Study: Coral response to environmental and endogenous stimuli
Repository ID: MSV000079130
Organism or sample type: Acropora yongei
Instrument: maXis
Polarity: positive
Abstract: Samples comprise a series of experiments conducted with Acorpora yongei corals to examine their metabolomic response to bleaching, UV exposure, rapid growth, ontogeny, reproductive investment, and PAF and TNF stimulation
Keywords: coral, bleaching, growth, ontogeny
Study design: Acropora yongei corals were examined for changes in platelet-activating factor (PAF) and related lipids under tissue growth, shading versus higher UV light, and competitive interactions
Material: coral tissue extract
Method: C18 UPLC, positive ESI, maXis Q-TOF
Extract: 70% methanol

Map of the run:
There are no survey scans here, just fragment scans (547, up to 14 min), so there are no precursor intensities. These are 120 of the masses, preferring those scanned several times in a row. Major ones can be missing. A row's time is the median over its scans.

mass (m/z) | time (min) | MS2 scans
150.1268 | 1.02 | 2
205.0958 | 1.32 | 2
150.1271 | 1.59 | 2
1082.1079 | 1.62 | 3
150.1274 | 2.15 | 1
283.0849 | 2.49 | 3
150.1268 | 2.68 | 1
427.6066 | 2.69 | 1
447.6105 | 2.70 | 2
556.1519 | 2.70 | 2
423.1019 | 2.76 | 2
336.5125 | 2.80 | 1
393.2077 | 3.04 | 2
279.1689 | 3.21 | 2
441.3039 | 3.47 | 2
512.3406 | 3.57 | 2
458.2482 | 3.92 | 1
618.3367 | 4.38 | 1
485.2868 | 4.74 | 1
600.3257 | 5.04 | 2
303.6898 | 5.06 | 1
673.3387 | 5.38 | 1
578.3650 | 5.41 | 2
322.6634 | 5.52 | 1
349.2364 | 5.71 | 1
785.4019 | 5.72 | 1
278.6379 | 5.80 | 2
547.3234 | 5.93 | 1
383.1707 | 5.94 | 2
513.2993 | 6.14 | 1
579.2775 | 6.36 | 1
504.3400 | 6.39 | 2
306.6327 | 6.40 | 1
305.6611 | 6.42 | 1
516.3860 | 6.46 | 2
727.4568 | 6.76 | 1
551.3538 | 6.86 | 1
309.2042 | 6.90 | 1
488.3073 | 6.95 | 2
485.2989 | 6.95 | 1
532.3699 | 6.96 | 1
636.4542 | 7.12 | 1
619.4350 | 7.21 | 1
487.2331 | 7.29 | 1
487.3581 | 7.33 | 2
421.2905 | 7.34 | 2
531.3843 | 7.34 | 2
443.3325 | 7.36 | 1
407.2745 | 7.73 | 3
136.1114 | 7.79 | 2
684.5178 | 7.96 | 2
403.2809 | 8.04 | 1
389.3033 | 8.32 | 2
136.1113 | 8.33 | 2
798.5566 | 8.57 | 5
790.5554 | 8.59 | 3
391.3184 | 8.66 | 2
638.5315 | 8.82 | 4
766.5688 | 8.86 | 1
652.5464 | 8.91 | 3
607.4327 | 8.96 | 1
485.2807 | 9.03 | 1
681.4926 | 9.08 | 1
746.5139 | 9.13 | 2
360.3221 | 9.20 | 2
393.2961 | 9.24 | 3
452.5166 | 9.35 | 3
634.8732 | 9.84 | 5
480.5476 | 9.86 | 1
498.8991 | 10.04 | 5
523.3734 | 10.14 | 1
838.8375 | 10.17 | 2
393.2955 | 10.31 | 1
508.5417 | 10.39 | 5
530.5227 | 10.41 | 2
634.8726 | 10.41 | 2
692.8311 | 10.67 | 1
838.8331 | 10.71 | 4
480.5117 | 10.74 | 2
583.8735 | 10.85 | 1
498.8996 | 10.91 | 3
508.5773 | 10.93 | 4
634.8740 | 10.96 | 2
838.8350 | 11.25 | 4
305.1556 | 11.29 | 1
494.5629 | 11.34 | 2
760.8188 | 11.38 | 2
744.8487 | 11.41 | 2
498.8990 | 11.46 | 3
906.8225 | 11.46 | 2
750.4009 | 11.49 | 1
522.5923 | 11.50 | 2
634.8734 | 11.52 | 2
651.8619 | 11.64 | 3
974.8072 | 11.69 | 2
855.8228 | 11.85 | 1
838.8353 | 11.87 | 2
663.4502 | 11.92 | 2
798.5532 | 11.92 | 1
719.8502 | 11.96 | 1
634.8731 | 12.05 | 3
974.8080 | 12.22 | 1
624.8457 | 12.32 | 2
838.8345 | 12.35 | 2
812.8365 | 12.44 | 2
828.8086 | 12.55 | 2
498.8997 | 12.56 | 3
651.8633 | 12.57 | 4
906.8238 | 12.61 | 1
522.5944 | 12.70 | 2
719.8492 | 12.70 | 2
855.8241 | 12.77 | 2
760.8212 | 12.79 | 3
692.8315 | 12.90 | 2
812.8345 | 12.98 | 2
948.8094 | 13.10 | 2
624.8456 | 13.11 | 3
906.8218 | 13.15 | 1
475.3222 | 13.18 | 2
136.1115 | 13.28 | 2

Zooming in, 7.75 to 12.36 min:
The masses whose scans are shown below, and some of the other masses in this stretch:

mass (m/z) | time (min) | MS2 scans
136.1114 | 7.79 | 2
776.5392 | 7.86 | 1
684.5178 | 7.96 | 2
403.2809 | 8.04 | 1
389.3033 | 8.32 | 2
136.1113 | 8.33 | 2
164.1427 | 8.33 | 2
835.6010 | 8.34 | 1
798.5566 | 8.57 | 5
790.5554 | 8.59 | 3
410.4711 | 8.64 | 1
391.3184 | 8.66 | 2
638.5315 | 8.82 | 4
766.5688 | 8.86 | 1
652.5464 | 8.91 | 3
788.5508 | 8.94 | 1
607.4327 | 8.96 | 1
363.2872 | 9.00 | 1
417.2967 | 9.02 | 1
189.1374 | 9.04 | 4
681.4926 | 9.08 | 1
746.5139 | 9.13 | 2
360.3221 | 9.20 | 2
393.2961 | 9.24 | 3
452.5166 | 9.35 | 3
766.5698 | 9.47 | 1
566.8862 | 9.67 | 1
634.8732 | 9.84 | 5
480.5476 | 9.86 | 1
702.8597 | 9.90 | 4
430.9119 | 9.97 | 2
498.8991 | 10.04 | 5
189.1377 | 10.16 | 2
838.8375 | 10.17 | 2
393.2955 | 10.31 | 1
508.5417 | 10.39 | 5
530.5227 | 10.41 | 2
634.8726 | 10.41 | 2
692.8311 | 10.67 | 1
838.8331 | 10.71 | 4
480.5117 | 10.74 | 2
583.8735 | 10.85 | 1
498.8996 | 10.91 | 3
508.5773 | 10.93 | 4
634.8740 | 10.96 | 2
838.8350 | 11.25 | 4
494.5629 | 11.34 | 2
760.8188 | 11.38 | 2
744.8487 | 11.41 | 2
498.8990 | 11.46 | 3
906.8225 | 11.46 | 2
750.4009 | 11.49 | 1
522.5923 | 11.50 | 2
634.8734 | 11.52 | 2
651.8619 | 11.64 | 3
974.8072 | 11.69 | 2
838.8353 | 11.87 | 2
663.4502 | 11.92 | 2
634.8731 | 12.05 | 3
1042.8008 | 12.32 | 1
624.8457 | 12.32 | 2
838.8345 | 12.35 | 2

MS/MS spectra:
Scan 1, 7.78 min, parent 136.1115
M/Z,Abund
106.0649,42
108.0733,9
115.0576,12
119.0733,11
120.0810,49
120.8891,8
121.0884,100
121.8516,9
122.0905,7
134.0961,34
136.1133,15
Composition C9H14N+; not identified further. Class: Pyridines and derivatives.
Assigned peaks: 136.1133 C9H14N+ precursor | 120.0810 C8H10N+ | 106.0649 C7H8N+

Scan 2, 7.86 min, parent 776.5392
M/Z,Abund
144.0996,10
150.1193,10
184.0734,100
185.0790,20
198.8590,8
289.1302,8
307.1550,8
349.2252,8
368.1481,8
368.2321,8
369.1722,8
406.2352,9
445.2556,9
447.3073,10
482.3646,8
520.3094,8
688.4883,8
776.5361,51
Tentatively the lipid PS 35:1 (C41H78NO10P, [M+H]+).
Assigned peaks: 776.5361 C41H79NO10P+ precursor | 688.4883 C37H71NO8P+ | 445.2556 C19H42O9P+ | 307.1550 C17H23O5+ | 289.1302 C13H21O7+

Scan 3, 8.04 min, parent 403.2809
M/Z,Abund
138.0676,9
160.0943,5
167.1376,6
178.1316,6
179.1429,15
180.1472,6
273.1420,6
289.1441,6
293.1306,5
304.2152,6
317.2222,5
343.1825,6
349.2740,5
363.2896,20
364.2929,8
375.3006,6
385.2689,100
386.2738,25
Best ion formula, uncertain: C23H40NaO4+. This scan alone may not settle the call.
Assigned peaks: 385.2689 C23H38NaO3+ | 289.1441 C15H22NaO4+ | 179.1429 C12H19O+

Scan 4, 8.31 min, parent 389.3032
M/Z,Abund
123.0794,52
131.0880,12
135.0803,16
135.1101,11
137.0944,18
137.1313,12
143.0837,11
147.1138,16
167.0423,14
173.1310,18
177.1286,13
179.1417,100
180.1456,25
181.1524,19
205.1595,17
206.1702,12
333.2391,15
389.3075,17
Composition C25H41O3+; not identified further. This scan alone may not settle the call.
Assigned peaks: 389.3075 C25H41O3+ precursor | 333.2391 C21H33O3+ | 205.1595 C14H21O+ | 179.1417 C12H19O+ | 177.1286 C12H17O+ | 173.1310 C13H17+ | 143.0837 C11H11+ | 137.1313 C10H17+ | 137.0944 C9H13O+ | 135.0803 C9H11O+ | 123.0794 C8H11O+

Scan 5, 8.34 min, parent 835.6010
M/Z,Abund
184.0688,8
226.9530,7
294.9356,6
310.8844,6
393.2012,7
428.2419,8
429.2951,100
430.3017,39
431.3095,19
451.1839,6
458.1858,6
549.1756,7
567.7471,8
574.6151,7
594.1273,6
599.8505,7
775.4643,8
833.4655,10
Best ion formula, uncertain: C47H84N2O8P+. Another ion of the same compound would help confirm this.

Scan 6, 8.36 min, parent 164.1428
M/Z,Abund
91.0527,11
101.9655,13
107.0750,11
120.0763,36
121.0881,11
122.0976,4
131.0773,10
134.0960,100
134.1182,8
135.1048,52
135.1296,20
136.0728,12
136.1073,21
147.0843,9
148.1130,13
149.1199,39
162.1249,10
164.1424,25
Ion C11H18N+, likely [M+H]+ of C11H17N; structure open. Class: Pyridines and derivatives.
Assigned peaks: 164.1424 C11H18N+ precursor | 148.1130 C10H14N+ | 134.0960 C9H12N+ | 122.0976 C8H12N+ | 91.0527 C7H7+

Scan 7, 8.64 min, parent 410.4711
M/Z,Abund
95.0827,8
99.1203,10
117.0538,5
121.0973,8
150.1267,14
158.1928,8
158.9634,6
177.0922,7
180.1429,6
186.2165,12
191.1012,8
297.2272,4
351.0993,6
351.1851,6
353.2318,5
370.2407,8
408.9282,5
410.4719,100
Best ion formula, uncertain: C28H60N+. This scan alone may not settle the call.

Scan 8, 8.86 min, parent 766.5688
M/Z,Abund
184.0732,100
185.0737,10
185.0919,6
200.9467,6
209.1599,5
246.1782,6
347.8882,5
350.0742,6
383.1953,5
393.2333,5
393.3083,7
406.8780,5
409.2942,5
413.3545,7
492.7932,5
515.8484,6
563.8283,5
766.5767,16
Best ion formula, uncertain: C44H81NO7P+.
Assigned peaks: 766.5767 C44H81NO7P+ precursor | 185.0919 C6H18O4P+ | 184.0732 C5H15NO4P+

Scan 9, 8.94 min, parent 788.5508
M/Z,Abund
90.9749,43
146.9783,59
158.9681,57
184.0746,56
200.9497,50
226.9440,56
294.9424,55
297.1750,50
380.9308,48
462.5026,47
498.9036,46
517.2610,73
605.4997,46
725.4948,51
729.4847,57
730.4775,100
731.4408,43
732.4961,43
Tentatively the lipid PC O-36:5 (C44H80NO7P, [M+Na]+). Another ion of the same compound would help confirm this.
Assigned peaks: 732.4961 C40H72NNaO7P+ | 730.4775 C40H70NNaO7P+ | 729.4847 C41H71NaO7P+ | 462.5026 C32H64N+

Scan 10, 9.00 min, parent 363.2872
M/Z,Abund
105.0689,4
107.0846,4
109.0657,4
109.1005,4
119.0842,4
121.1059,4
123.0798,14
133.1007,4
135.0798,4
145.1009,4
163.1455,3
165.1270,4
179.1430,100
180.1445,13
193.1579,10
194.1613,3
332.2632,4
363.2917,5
Ion C23H39O3+, likely [M+H]+ of C23H38O3; structure open.
Chance of each structure for C23H38O3 [M+H]+: methyl 11-(3,4-dimethyl-5-pentylfuran-2-yl)undec-10-enoate, CCCCCc1oc(C=CCCCCCCCCC(=O)OC)c(C)c1C, p=0.39 | other, p=0.61
Assigned peaks: 363.2917 C23H39O3+ precursor | 193.1579 C13H21O+ | 179.1430 C12H19O+ | 165.1270 C11H17O+ | 123.0798 C8H11O+ | 119.0842 C9H11+ | 109.0657 C7H9O+ | 107.0846 C8H11+

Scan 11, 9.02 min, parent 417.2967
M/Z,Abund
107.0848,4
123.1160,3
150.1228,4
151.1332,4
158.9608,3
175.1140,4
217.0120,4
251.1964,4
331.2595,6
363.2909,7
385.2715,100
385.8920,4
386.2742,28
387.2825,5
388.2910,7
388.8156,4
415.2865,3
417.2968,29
Ion C24H42NaO4+, likely [M+Na]+ of C24H42O4; structure open. This scan alone may not settle the call.
Assigned peaks: 417.2968 C24H42NaO4+ precursor | 387.2825 C23H40NaO3+ | 385.2715 C23H38NaO3+

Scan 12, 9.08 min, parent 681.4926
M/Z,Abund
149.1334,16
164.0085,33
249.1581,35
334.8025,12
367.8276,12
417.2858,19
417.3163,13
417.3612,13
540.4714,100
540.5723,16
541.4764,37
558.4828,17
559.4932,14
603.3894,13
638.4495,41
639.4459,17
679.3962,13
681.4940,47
Tentatively the lipid PE-Cer 34:2;O2 (C36H71N2O6P, [M+Na]+).
Assigned peaks: 681.4940 C36H71N2NaO6P+ precursor | 639.4459 C33H65N2NaO6P+ | 638.4495 C34H66NNaO6P+ | 540.4714 C34H63NNaO2+ | 164.0085 C2H8NNaO4P+ | 149.1334 C11H17+

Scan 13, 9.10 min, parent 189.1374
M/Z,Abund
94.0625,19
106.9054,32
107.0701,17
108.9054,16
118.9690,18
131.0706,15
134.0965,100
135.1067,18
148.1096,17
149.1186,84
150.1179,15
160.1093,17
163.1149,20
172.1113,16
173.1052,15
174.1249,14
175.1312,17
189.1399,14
Composition C12H17N2+; not identified further. This scan alone may not settle the call.

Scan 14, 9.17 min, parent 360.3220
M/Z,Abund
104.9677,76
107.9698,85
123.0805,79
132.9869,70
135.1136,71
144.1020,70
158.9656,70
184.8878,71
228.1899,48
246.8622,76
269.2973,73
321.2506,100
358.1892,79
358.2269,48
Composition C22H43NNaO+; not identified further. Another ion of the same compound would help confirm this. Much of the strong signal is not assigned to this ion.

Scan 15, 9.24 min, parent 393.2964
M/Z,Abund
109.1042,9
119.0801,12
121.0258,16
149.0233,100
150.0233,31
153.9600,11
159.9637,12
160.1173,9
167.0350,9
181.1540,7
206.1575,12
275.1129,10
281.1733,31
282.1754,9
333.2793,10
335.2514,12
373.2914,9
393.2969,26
Composition C22H42NaO4+; not identified further. This scan alone may not settle the call.

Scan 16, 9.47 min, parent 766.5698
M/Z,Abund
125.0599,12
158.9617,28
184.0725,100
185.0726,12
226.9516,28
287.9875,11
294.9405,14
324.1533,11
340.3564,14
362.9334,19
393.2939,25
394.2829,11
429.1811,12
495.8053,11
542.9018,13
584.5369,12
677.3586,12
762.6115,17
Best ion formula, uncertain: C44H81NO7P+.

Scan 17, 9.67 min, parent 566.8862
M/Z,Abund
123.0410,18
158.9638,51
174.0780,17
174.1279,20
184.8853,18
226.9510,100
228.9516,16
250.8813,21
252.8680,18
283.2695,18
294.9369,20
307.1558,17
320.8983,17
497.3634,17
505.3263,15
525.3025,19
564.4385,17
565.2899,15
Likely salt cluster ion. This scan alone may not settle the call.

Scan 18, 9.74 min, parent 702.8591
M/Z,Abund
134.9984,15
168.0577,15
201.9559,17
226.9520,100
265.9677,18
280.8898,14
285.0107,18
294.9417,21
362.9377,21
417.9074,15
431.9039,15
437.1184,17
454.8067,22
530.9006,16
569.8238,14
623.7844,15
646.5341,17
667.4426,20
Likely salt cluster ion. This scan alone may not settle the call.

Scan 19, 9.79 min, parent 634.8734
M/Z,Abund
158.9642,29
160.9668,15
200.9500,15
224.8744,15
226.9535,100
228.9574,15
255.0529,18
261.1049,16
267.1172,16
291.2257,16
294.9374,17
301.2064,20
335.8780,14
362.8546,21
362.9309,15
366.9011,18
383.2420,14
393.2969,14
Likely salt cluster ion. This scan alone may not settle the call.

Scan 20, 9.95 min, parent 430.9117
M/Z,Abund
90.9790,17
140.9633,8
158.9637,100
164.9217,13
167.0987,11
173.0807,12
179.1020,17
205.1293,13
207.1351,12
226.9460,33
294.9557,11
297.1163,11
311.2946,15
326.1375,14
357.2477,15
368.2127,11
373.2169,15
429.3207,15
Likely salt cluster ion. This scan alone may not settle the call.

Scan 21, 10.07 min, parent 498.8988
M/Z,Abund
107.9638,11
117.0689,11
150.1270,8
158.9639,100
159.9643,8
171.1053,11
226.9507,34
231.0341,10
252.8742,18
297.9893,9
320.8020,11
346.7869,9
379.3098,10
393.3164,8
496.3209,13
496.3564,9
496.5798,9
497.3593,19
Likely salt cluster ion. This scan alone may not settle the call.

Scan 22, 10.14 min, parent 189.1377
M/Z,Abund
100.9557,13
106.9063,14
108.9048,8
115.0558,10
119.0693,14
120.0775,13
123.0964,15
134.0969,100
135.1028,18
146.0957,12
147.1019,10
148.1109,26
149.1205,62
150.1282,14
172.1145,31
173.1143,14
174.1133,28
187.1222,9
Best ion formula, uncertain: C12H17N2+.
Chance of each structure for C12H16N2 [M+H]+: Ipidacrine, Nc1c2c(nc3c1CCC3)CCCC2, p=0.24 | other, p=0.76
Assigned peaks: 150.1282 C10H16N+ | 148.1109 C10H14N+ | 146.0957 C10H12N+ | 134.0969 C9H12N+ | 115.0558 C9H7+

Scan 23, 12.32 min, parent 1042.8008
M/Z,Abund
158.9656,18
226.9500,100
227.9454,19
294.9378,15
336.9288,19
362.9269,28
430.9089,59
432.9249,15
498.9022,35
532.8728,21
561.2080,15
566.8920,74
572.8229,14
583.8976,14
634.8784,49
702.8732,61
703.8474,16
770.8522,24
Best ion formula, uncertain: C64H109NNaO8+. Another ion of the same compound would help confirm this. Much of the strong signal is not assigned to this ion.

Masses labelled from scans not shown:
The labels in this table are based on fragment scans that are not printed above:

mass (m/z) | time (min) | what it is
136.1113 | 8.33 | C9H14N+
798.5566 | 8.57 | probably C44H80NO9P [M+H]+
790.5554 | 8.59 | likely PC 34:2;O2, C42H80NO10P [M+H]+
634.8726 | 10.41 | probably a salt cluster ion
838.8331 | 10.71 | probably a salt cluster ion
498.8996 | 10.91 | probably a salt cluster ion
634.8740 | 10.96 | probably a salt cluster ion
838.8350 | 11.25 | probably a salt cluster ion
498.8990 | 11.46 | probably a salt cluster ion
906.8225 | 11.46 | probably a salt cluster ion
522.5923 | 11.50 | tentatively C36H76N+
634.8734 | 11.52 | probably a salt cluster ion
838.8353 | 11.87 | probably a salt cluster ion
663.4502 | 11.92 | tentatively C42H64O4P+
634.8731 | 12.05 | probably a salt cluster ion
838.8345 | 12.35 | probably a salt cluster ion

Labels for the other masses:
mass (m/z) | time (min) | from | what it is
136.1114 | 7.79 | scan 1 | C9H14N+
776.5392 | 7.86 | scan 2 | tentatively PS 35:1, C41H78NO10P [M+H]+
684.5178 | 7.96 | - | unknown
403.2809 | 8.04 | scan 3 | tentatively C23H40NaO4+
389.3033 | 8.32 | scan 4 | probably C25H41O3+
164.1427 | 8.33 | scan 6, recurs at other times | probably C11H17N [M+H]+ (perhaps background, or a peak's tail)
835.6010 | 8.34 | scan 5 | tentatively C47H84N2O8P+
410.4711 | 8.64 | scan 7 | tentatively C28H60N+
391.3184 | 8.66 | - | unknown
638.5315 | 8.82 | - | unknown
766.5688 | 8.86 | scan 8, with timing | probably [M+H]+ of the molecule that gives 788.5508 (tentatively PC O-36:5)
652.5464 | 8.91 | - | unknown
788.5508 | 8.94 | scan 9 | tentatively PC O-36:5, C44H80NO7P [M+Na]+
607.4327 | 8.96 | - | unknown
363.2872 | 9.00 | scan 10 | probably C23H38O3 [M+H]+
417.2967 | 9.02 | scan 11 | probably C24H42O4 [M+Na]+
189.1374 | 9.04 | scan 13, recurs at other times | probably C12H17N2+ (perhaps background, or a peak's tail)
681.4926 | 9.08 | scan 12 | tentatively PE-Cer 34:2;O2, C36H71N2O6P [M+Na]+
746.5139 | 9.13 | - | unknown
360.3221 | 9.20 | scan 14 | probably C22H43NNaO+ (the spectrum may be mixed)
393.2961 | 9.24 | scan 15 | probably C22H42NaO4+
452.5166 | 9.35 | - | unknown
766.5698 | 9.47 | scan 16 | tentatively C44H81NO7P+
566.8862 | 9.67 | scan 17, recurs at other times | probably a salt cluster ion (perhaps background, or a peak's tail)
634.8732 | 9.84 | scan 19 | probably a salt cluster ion
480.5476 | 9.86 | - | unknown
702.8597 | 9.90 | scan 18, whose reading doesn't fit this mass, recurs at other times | unknown (perhaps background, or a peak's tail)
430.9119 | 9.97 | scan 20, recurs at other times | probably a salt cluster ion (perhaps background, or a peak's tail)
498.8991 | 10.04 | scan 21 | probably a salt cluster ion
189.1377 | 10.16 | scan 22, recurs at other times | tentatively C12H17N2+ (perhaps background, or a peak's tail)
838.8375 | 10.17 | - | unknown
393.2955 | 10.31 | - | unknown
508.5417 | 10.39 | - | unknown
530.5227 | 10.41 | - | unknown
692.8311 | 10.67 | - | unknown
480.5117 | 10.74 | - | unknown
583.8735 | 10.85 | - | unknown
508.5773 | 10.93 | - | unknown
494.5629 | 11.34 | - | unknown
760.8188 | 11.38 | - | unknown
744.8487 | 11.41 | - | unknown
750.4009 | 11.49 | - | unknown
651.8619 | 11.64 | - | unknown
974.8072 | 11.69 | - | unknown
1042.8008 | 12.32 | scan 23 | tentatively C64H109NNaO8+ (the spectrum may be mixed)
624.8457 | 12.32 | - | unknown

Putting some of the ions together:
- At 8.94 min, 2 masses probably come from one molecule, tentatively PC O-36:5 (C44H80NO7P): 788.5508 [M+Na]+ and 766.5688 [M+H]+.